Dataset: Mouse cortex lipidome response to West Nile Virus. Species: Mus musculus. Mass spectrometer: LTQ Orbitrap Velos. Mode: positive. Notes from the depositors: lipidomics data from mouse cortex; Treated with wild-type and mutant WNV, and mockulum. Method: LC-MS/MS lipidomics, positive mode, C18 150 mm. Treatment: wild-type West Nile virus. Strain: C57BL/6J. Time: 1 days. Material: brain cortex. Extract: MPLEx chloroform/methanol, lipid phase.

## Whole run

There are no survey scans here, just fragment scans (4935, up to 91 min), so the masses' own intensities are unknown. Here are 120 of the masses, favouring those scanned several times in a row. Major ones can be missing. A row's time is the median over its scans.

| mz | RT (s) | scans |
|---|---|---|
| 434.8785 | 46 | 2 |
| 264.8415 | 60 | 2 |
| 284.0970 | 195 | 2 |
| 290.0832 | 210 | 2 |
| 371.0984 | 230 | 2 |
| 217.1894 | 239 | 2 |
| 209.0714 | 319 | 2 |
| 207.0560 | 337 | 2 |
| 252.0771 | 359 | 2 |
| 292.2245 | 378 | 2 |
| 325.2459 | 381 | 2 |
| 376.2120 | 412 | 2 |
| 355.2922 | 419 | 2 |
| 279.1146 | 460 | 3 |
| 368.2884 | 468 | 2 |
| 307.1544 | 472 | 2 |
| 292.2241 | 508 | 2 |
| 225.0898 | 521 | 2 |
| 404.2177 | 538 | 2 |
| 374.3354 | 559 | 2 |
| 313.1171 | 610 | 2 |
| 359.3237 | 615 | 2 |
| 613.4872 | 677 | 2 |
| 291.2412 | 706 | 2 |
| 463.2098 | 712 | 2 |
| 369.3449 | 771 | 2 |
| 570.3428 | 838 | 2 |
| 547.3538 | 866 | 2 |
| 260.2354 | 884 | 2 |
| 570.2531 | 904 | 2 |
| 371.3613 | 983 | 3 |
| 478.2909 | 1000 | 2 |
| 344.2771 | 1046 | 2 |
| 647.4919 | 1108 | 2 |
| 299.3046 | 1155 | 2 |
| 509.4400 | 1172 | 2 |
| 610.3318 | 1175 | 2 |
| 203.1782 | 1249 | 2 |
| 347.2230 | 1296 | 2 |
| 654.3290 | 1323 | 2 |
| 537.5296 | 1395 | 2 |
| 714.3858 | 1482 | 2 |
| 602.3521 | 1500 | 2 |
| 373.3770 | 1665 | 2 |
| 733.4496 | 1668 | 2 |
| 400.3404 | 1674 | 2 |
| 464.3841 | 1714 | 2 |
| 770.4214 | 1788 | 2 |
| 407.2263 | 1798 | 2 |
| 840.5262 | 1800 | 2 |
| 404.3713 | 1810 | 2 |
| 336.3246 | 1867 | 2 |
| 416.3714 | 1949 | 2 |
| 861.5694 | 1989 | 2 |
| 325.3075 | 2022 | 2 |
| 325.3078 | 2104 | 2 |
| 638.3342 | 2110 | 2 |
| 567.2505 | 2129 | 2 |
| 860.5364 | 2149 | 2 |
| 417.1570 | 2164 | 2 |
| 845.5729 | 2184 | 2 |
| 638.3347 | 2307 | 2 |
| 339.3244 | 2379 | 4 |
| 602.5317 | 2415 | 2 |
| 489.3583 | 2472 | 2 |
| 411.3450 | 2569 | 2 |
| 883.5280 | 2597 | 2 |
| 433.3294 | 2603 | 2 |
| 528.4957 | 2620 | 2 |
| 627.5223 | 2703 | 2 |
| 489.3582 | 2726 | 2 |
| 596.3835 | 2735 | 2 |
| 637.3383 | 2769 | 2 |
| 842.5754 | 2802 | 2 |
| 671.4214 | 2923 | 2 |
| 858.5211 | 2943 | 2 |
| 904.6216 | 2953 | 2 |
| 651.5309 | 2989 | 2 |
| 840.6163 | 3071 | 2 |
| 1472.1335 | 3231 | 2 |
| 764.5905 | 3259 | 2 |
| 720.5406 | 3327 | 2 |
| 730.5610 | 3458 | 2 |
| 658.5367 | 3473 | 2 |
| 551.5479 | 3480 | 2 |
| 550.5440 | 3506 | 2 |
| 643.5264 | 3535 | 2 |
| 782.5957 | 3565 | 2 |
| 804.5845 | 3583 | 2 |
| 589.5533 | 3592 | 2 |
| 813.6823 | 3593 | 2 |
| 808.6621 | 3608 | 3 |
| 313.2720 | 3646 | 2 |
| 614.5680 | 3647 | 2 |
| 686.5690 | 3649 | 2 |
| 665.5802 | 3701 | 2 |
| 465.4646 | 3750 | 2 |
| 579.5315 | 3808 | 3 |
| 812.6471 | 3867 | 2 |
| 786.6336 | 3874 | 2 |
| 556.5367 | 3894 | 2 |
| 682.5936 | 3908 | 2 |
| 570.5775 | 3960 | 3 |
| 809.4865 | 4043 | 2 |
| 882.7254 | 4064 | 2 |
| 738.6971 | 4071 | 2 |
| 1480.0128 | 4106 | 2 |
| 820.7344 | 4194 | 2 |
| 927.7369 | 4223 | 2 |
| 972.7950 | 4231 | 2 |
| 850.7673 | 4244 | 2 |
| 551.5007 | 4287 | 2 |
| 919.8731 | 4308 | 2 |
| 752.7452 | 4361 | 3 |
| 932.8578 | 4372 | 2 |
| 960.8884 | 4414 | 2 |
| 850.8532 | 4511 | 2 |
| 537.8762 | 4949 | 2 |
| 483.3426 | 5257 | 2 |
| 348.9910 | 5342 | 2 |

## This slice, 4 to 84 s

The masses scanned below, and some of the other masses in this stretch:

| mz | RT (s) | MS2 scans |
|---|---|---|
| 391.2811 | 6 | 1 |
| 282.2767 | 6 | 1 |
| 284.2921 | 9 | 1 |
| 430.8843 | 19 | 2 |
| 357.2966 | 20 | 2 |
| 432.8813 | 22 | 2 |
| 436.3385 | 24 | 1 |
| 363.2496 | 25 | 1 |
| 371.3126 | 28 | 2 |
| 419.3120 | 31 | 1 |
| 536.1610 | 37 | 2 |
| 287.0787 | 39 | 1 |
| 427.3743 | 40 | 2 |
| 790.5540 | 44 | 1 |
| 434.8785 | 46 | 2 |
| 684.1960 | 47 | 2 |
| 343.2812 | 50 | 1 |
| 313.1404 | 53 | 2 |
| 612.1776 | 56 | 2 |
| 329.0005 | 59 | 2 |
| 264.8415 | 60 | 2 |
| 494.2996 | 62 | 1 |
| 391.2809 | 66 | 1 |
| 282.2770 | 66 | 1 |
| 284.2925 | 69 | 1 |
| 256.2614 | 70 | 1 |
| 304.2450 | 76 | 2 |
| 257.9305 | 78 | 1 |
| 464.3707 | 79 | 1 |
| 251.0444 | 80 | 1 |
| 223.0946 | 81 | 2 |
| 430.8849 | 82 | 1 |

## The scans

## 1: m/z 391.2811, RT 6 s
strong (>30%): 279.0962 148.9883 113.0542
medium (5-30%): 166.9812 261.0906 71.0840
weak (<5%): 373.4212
Ion formula probably C24H39O4+. This scan alone may not settle the call. Much of the strong signal is not assigned to this ion.

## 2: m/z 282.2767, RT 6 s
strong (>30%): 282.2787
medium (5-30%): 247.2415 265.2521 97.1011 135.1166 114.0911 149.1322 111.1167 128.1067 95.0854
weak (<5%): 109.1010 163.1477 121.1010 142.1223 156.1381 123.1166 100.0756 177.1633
A weak lead: FA 18:1 amide, C18H35NO, [M+H]+. Confidence 0.50.
Annotated peaks: 95.0854 C7H11+; 97.1011 C7H13+; 100.0756 C5H10NO+; 109.1010 C8H13+; 111.1167 C8H15+; 114.0911 C6H12NO+; 121.1010 C9H13+; 123.1166 C9H15+; 128.1067 C7H14NO+; 135.1166 C10H15+; 142.1223 C8H16NO+; 149.1322 C11H17+; 156.1381 C9H18NO+; 247.2415 C18H31+; 265.2521 C18H33O+; 282.2787 C18H36NO+ precursor

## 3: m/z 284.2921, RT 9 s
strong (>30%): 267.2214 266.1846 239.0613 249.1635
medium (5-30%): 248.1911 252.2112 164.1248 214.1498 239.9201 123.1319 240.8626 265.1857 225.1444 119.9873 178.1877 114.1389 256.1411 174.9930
The ion is C18H38NO+. This scan alone may not settle the call.

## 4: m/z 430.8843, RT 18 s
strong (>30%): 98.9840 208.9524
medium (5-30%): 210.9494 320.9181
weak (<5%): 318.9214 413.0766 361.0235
Likely inorganic or metal-containing ion. Confidence 0.80.

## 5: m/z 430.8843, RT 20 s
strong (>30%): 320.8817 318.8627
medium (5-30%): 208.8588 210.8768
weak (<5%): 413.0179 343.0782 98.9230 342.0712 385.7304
Likely inorganic or metal-containing ion. This scan alone may not settle the call. Confidence 0.74.

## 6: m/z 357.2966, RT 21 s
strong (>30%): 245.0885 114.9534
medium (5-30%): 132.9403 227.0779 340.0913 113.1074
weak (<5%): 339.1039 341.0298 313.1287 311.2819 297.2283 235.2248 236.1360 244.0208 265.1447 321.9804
The ion is C21H41O4+. This scan alone may not settle the call. Much of the strong signal is not assigned to this ion.

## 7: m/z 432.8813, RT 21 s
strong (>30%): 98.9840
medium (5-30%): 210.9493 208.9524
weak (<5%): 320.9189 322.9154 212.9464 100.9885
Likely inorganic or metal-containing ion. Confidence 0.80.

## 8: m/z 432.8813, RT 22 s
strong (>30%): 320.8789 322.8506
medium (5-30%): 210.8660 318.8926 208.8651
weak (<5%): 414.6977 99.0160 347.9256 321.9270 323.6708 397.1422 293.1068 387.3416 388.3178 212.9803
Likely inorganic or metal-containing ion. This scan alone may not settle the call. Confidence 0.72.

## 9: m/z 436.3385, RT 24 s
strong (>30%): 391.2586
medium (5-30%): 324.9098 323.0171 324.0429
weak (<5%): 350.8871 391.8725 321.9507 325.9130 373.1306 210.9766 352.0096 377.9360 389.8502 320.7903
Ion formula probably C26H46NO4+. This scan alone may not settle the call. Much of the strong signal is not assigned to this ion.

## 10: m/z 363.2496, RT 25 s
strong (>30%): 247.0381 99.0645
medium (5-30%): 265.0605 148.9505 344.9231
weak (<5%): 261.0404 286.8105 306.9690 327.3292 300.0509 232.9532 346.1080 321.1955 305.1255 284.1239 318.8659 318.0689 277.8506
Ion formula probably C22H35O4+. This scan alone may not settle the call. Much of the strong signal is not assigned to this ion.

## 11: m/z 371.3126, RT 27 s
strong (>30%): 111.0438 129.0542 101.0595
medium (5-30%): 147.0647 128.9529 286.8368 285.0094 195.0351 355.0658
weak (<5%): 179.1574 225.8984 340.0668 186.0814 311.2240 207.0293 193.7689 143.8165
[M+H]+ of C22H42O4, probably Di(2-ethylhexyl) adipate, CCCCC(CC)COC(=O)CCCCC(=O)OCC(CC)CCCC. Confidence 0.72. Likely class: Fatty Acyls. This scan alone may not settle the call.
Chance of each structure for C22H42O4 [M+H]+: Di(2-ethylhexyl) adipate, CCCCC(CC)COC(=O)CCCCC(=O)OCC(CC)CCCC 72%; Dioctyl adipate, CCCCCCCCOC(=O)CCCCC(=O)OCCCCCCCC 4%; none of these 24%
Annotated peaks: 101.0595 C5H9O2+; 111.0438 C6H7O2+; 129.0542 C6H9O3+; 147.0647 C6H11O4+

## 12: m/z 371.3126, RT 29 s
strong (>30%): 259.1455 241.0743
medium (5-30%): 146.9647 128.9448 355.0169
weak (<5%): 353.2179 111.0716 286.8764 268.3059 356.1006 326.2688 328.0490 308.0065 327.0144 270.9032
Ion formula probably C22H43O4+. This scan alone may not settle the call. Much of the strong signal is not assigned to this ion.

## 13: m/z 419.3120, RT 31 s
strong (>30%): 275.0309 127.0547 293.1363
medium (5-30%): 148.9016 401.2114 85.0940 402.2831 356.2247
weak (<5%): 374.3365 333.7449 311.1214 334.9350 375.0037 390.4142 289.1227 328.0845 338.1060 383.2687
Ion formula probably C26H43O4+. This scan alone may not settle the call. Much of the strong signal is not assigned to this ion.

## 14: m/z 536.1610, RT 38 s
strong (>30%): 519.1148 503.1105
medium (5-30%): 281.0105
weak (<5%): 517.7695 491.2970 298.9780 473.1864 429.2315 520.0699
Likely siloxane background ion. This scan alone may not settle the call. Confidence 0.93.

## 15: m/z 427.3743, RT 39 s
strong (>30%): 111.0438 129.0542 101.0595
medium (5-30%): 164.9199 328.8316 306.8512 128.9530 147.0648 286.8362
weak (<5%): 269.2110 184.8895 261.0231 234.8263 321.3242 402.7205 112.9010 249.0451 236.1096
Ranked ion formulas (unconfirmed): C26H51O4+ 0.29. Fragments with one fitting formula: 111.0438 C6H7O2+, 101.0595 C5H9O2+.

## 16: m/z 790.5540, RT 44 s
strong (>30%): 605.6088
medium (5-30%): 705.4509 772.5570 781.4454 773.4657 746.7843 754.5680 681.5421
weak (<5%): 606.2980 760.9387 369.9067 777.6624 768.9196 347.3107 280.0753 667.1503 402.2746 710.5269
Ion formula probably C42H81NO10P+. Confidence 0.63.
Annotated peaks: 681.5421 C37H78O8P+

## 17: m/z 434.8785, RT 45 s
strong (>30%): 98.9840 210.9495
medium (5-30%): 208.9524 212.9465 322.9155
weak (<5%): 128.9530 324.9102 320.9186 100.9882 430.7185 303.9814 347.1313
Likely inorganic or metal-containing ion. Confidence 0.80.

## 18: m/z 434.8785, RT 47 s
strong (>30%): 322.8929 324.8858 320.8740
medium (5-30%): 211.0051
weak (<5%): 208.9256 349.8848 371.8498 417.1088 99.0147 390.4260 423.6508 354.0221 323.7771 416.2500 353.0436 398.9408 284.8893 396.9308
Likely inorganic or metal-containing ion. This scan alone may not settle the call. Confidence 0.72.

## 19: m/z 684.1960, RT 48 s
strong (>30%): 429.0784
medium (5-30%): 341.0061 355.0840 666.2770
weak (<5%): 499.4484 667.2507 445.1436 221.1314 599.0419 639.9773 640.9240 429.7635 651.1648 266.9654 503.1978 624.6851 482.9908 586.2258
Likely siloxane background ion. This scan alone may not settle the call. Confidence 0.93.

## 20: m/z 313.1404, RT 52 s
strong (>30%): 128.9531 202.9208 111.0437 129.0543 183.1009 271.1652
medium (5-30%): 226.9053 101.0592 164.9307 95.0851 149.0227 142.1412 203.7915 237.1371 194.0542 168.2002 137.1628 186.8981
Ion formula probably C19H21O4+. This scan alone may not settle the call.

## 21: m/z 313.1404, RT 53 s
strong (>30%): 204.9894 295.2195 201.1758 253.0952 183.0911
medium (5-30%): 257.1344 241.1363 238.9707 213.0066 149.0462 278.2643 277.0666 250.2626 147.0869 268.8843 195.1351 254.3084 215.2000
Ion formula probably C19H21O4+. This scan alone may not settle the call. Much of the strong signal is not assigned to this ion.

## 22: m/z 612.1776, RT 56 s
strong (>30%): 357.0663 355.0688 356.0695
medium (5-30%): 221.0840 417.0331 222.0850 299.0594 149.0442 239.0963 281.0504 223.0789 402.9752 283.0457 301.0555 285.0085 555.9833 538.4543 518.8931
Likely siloxane background ion. This scan alone may not settle the call. Confidence 0.93.

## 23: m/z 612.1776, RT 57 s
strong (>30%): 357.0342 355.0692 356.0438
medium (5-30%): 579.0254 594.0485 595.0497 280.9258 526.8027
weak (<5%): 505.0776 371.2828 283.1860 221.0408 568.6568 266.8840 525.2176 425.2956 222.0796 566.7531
Likely siloxane background ion. This scan alone may not settle the call. Confidence 0.93.

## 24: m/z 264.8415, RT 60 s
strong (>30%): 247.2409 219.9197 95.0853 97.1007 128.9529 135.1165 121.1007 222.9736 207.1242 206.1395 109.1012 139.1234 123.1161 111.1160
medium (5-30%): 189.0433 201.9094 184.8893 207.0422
Unassigned.

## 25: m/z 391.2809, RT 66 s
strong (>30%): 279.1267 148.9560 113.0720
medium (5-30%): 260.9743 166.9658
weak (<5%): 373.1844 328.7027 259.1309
Ion formula probably C24H39O4+. This scan alone may not settle the call. Much of the strong signal is not assigned to this ion.

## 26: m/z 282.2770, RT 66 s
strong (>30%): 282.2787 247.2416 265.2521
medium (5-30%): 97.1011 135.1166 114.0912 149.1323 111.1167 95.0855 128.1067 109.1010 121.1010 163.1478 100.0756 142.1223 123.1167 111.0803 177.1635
A weak lead: FA 18:1 amide, C18H35NO, [M+H]+. Confidence 0.53.
Annotated peaks: 95.0855 C7H11+; 97.1011 C7H13+; 100.0756 C5H10NO+; 109.1010 C8H13+; 111.0803 C7H11O+; 111.1167 C8H15+; 114.0912 C6H12NO+; 121.1010 C9H13+; 123.1167 C9H15+; 128.1067 C7H14NO+; 135.1166 C10H15+; 142.1223 C8H16NO+; 149.1323 C11H17+; 247.2416 C18H31+; 265.2521 C18H33O+; 282.2787 C18H36NO+ precursor

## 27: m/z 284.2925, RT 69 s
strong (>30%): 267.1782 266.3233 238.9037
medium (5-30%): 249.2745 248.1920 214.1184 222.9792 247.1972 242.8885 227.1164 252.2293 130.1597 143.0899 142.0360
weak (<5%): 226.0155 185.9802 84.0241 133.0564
Ion formula probably C18H38NO+.

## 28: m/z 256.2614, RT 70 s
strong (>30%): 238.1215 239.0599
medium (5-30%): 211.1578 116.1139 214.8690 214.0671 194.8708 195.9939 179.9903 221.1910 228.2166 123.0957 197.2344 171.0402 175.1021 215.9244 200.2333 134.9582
Ion formula probably C16H34NO+. This scan alone may not settle the call. Much of the strong signal is not assigned to this ion.

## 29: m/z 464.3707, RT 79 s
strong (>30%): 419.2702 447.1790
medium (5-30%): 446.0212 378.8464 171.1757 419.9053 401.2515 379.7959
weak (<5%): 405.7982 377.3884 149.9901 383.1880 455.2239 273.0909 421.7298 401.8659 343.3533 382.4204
Ion formula probably C28H50NO4+. This scan alone may not settle the call. Much of the strong signal is not assigned to this ion.

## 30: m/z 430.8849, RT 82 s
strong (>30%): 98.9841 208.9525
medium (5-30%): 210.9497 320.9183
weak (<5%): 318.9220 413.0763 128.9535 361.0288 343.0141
Likely inorganic or metal-containing ion. Confidence 0.80.

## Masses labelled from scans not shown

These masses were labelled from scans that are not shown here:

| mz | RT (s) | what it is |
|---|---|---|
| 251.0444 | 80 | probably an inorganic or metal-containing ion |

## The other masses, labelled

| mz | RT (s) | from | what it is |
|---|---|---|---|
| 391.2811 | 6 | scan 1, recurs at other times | tentatively C24H39O4+ (the spectrum may be mixed) (perhaps background, or a peak's tail) |
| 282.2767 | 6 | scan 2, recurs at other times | tentatively FA 18:1 amide, C18H35NO [M+H]+, usually a lab contaminant (perhaps background, or a peak's tail) |
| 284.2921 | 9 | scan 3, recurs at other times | probably C18H38NO+ (perhaps background, or a peak's tail) |
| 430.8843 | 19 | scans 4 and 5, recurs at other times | probably an inorganic or metal-containing ion (perhaps background, or a peak's tail) |
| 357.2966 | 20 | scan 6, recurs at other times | probably C21H41O4+ (the spectrum may be mixed) (perhaps background, or a peak's tail) |
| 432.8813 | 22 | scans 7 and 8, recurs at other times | probably an inorganic or metal-containing ion (perhaps background, or a peak's tail) |
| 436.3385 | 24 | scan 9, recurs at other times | tentatively C26H46NO4+ (the spectrum may be mixed) (perhaps background, or a peak's tail) |
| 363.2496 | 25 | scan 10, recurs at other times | tentatively C22H35O4+ (the spectrum may be mixed) (perhaps background, or a peak's tail) |
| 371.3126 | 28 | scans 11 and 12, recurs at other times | likely Di(2-ethylhexyl) adipate, C22H42O4 [M+H]+, usually a lab contaminant (perhaps background, or a peak's tail) |
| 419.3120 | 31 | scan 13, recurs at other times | tentatively C26H43O4+ (the spectrum may be mixed) (perhaps background, or a peak's tail) |
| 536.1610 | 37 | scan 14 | probably a siloxane background ion |
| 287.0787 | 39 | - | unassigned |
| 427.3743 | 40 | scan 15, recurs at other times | unassigned (perhaps background, or a peak's tail) |
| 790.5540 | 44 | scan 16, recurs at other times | tentatively C42H81NO10P+ (perhaps background, or a peak's tail) |
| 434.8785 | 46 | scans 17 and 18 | probably an inorganic or metal-containing ion |
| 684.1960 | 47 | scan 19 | probably a siloxane background ion |
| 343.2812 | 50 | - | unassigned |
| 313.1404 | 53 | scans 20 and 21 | tentatively C19H21O4+ |
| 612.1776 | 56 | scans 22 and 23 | probably a siloxane background ion |
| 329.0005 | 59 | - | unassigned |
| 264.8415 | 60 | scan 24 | unassigned |
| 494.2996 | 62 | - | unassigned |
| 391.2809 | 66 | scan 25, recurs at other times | tentatively C24H39O4+ (the spectrum may be mixed) (perhaps background, or a peak's tail) |
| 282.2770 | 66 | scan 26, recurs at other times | tentatively FA 18:1 amide, C18H35NO [M+H]+, usually a lab contaminant (perhaps background, or a peak's tail) |
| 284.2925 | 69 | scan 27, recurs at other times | tentatively C18H38NO+ (perhaps background, or a peak's tail) |
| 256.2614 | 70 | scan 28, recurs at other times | tentatively C16H34NO+ (the spectrum may be mixed) (perhaps background, or a peak's tail) |
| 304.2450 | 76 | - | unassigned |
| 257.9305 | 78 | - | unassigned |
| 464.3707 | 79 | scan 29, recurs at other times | tentatively C28H50NO4+ (the spectrum may be mixed) (perhaps background, or a peak's tail) |
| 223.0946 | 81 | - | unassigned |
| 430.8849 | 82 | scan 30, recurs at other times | probably an inorganic or metal-containing ion (perhaps background, or a peak's tail) |